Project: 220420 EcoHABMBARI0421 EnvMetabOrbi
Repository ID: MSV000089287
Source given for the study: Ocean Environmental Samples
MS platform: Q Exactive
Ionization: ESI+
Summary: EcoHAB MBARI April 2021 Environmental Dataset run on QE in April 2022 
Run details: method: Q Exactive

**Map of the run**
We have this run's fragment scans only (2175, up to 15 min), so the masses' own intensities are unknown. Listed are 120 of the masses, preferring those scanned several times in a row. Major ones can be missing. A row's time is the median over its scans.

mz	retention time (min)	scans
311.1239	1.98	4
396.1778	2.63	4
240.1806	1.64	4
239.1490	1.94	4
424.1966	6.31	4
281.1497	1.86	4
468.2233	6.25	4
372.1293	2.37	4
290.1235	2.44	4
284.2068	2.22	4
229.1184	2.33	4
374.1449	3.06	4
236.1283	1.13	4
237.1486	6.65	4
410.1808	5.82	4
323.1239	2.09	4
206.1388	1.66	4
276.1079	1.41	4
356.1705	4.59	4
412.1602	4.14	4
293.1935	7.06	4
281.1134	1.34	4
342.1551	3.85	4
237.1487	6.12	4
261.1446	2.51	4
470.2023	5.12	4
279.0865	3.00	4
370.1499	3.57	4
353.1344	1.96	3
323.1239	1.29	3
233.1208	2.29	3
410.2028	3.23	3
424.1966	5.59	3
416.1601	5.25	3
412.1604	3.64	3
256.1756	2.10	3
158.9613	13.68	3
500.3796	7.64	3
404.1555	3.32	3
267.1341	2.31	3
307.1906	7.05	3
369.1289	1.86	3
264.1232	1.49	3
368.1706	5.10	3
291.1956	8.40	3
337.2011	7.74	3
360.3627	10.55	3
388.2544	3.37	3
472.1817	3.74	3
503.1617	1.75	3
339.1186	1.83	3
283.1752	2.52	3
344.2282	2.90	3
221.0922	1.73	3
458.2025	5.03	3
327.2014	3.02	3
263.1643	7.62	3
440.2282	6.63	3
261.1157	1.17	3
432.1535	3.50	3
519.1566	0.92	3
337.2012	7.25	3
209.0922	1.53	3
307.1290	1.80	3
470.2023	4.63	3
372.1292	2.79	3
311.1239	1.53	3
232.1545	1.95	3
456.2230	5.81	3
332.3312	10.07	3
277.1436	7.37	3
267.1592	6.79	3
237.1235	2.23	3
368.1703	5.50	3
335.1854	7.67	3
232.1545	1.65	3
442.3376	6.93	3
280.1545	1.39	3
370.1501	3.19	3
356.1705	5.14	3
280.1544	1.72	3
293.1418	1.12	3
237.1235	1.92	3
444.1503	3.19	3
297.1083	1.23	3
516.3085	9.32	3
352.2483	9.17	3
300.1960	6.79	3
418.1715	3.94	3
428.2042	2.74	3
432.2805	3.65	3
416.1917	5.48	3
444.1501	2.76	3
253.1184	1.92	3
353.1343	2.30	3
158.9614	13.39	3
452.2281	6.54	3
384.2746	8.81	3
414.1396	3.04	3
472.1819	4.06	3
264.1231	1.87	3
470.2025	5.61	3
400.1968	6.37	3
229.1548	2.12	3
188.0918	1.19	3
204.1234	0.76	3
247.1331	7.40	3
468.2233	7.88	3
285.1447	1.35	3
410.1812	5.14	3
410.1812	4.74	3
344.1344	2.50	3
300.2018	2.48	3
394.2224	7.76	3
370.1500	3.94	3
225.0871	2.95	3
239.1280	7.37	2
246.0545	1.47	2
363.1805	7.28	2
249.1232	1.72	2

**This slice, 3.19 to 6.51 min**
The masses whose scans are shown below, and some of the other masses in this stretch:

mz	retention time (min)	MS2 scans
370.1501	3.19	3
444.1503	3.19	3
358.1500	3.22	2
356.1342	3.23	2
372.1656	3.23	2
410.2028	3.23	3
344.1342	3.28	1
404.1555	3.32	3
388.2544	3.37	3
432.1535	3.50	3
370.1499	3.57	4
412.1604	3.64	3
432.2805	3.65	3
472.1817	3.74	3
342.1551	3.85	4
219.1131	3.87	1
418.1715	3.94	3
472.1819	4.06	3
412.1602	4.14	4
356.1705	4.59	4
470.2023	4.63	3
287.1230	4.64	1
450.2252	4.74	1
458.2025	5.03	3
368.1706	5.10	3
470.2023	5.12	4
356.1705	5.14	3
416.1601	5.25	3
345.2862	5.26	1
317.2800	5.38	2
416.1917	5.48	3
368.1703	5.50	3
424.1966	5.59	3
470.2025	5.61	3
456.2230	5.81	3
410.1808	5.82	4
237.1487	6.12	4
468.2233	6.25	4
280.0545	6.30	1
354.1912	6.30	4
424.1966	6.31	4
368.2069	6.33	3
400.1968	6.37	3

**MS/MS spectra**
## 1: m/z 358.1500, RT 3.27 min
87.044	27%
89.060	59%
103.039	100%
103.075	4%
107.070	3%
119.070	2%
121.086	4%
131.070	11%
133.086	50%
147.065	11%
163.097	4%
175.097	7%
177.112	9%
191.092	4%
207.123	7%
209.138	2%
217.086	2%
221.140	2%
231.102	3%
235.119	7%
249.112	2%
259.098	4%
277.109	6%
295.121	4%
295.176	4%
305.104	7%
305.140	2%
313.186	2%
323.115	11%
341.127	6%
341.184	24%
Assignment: Peaks explained: 133.086 C6H13O3+, 103.039 C4H7O3+, 89.060 C4H9O2+. Likely formula C16H20O8 ([M+NH4]+, ion C16H24NO8+). (p = 0.99)

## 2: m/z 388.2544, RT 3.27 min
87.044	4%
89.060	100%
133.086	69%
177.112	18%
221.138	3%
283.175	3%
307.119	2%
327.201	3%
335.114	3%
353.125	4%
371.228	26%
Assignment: Best structure, with high confidence: Octaethylene glycol, OCCOCCOCCOCCOCCOCCOCCOCCO (C16H34O9, [M+NH4]+). (p = 0.91). Likely class: Organooxygen compounds.
Structure candidates for C16H34O9 [M+NH4]+, most likely first:
Octaethylene glycol, OCCOCCOCCOCCOCCOCCOCCOCCO 91%
none of these 9%

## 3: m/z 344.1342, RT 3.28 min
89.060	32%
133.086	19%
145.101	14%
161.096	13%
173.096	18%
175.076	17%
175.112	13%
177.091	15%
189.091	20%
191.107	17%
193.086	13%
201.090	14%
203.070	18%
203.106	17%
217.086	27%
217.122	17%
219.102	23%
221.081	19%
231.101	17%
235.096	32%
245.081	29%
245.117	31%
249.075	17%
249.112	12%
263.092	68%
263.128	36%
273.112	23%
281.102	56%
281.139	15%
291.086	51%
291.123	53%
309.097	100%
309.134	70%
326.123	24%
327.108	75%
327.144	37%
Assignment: Ion formula C15H22NO8+; adduct and structure open. (p = 1.00)

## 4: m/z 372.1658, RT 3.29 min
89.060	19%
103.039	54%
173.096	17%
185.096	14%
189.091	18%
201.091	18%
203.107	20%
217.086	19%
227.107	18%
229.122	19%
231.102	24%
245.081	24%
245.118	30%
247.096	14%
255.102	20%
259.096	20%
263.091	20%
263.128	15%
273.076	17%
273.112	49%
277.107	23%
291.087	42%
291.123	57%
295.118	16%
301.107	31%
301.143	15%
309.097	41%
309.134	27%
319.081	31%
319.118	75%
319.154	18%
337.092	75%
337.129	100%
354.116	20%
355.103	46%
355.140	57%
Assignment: Likely formula C17H22O8 ([M+NH4]+, ion C17H26NO8+). (p = 0.99)

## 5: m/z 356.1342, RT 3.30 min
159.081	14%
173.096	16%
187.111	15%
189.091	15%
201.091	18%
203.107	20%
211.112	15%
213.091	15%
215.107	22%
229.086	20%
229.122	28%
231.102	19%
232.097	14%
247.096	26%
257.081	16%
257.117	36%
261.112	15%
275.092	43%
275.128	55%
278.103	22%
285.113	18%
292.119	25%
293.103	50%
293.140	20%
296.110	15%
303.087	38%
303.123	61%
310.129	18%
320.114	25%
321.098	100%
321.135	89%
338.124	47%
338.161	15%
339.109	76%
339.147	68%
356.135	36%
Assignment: Fragments: 338.124 C16H20NO7+, 321.098 C16H17O7+, 303.087 C16H15O6+, 293.103 C15H17O6+, 275.092 C15H15O5+, 229.122 C15H17O2+. Ion formula C16H22NO8+; adduct and structure open. (p = 0.94)

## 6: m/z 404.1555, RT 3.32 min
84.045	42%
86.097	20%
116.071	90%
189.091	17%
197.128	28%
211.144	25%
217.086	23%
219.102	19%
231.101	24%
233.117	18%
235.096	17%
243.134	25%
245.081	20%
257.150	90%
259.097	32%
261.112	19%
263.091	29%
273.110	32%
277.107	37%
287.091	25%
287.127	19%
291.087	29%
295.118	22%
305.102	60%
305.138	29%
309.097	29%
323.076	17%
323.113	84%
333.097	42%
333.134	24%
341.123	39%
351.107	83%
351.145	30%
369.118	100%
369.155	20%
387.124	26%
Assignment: Ion formula C17H26NO10+; adduct and structure open. (p = 0.99)

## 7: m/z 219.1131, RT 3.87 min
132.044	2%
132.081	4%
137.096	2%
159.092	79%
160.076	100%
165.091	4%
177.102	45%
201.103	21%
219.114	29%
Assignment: Neutral losses: H2O to 201.103, C2H2O to 177.102, C2H4O2 to 159.092. [M+H]+ of C12H14N2O2; a weak lead is N-Acetylserotonin, CC(=O)NCCc1c[nH]c2ccc(O)cc12 or something close to it. (p = 0.52). Likely class: Indoles and derivatives.
Structure candidates for C12H14N2O2 [M+H]+, most likely first:
N-Acetylserotonin, CC(=O)NCCc1c[nH]c2ccc(O)cc12 10%
N-[2-(2-oxo-1,3-dihydroindol-3-yl)ethyl]acetamide, CC(=O)NCCC1C(=O)Nc2ccccc21 9%
1-acetyl-1,2,3,3a,8,8ahexahydropyrrolo[2,3-b]indol-3a-ol, CC(=O)N1CCC2(O)c3ccccc3NC12 4%
none of these 77%

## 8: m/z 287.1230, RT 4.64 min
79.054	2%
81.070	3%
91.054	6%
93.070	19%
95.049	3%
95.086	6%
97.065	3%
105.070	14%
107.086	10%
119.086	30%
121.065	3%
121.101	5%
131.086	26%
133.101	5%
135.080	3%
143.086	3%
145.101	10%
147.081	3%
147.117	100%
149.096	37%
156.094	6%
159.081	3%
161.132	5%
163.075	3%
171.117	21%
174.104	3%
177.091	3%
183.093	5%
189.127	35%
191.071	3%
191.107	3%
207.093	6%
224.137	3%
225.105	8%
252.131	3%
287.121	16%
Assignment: By mass alone: 171.117 C13H15+, 149.096 C10H13O+, 147.117 C11H15+, 131.086 C10H11+, 119.086 C9H11+. Candidate ion formulas, none certain: C14H24O2PS+ 0.16. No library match.

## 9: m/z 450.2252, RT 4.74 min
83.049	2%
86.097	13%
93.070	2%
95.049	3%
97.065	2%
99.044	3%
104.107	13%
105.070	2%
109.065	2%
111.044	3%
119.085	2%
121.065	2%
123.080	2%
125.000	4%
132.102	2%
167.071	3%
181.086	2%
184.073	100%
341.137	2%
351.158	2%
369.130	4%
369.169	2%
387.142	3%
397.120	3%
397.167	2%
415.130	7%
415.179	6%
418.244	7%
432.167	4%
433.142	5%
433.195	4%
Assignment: By mass alone: 104.107 C5H14NO+, 86.097 C5H12N+. Candidate ion formulas, none certain: C20H37NO8P+ 0.22. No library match.

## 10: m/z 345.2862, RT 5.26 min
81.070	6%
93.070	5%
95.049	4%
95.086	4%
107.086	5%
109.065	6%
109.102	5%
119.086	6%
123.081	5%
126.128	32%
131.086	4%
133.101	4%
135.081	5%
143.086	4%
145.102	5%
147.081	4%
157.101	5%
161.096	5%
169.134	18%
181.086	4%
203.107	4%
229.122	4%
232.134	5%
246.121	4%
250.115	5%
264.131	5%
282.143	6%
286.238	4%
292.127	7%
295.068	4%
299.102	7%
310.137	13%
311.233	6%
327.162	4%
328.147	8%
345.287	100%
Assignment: By mass alone: 169.134 C9H17N2O+, 126.128 C8H16N+, 119.086 C9H11+, 109.065 C7H9O+, 81.070 C6H9+. No formula scored well. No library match.

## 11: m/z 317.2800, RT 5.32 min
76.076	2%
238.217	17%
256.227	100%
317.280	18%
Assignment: Fragment formulas: 256.227 C15H30NO2+, 238.217 C15H28NO+. Tentative composition C17H37N2O3+. (p = 0.87)

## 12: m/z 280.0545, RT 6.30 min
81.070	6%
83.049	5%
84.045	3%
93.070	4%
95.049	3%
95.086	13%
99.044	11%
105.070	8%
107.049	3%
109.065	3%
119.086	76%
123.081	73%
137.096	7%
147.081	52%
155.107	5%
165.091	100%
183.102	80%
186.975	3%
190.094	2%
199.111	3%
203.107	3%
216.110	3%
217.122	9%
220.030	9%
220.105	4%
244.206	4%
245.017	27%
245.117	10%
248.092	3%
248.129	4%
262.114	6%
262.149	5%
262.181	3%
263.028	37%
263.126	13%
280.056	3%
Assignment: Neutral losses: NH3 to 263.028, H2O + NH3 to 245.017. Likely formula C10H15BrO3 ([M+NH4]+, ion C10H19BrNO3+). (p = 0.91)

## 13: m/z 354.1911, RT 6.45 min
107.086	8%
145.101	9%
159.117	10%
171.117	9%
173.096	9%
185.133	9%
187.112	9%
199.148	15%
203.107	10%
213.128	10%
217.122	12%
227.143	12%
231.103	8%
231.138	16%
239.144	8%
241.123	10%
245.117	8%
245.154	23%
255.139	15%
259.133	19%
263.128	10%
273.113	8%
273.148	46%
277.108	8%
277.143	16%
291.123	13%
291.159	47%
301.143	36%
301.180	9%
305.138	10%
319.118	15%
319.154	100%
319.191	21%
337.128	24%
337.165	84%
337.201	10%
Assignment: Peaks explained: 337.165 C18H25O6+, 319.154 C18H23O5+. Likely formula C18H24O6 ([M+NH4]+, ion C18H28NO6+). (p = 0.99)

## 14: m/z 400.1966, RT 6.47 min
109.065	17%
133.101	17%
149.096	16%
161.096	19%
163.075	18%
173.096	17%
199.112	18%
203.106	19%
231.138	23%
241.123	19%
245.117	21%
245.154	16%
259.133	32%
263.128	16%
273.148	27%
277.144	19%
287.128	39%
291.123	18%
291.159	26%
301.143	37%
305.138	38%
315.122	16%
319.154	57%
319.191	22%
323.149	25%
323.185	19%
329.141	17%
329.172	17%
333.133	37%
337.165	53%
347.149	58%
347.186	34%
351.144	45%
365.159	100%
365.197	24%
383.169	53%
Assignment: Likely formula C19H26O8 ([M+NH4]+, ion C19H30NO8+). (p = 0.97)

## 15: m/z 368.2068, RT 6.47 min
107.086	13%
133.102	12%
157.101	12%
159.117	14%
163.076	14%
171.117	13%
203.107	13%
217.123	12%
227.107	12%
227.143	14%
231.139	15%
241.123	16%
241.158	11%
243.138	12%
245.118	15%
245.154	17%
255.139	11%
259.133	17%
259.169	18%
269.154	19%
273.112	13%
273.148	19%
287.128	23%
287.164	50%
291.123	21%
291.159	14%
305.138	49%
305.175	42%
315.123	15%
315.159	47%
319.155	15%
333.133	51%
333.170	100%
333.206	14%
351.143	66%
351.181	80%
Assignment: Likely formula C19H26O6 ([M+NH4]+, ion C19H30NO6+). (p = 0.99)

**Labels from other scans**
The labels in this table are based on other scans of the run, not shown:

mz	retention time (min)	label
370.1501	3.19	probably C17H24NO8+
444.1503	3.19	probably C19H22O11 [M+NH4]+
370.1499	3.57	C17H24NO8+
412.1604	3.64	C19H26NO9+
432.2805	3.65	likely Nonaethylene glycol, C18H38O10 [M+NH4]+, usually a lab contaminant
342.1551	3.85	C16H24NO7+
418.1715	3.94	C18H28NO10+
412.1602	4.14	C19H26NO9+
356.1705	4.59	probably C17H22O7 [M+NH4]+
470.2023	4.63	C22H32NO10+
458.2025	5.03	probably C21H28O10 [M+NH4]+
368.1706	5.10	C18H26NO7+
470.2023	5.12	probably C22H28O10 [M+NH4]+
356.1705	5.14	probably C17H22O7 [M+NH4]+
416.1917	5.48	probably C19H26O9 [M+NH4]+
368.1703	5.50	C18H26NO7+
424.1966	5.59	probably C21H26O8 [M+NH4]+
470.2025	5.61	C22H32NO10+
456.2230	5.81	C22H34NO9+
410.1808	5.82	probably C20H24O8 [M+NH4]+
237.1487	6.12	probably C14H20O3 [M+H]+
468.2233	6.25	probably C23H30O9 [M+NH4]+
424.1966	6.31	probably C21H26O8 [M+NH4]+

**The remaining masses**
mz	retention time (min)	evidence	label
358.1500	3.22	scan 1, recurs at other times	probably C16H20O8 [M+NH4]+ (perhaps background, or a peak's tail)
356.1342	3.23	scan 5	C16H22NO8+
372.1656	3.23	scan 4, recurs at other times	probably C17H22O8 [M+NH4]+ (perhaps background, or a peak's tail)
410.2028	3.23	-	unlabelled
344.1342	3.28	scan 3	C15H22NO8+
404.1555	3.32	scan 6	C17H26NO10+
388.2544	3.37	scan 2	Octaethylene glycol, C16H34O9 [M+NH4]+, usually a lab contaminant
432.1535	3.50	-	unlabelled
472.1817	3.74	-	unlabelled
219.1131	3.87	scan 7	tentatively N-Acetylserotonin or an isomer, C12H14N2O2 [M+H]+
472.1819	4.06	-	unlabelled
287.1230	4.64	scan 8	unlabelled
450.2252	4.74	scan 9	unlabelled
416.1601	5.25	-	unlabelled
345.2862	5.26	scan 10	unlabelled
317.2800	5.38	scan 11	tentatively C17H37N2O3+
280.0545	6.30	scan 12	probably C10H15BrO3 [M+NH4]+
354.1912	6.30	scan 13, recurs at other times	probably C18H24O6 [M+NH4]+ (perhaps background, or a peak's tail)
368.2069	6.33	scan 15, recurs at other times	probably C19H26O6 [M+NH4]+ (perhaps background, or a peak's tail)
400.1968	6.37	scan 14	probably C19H26O8 [M+NH4]+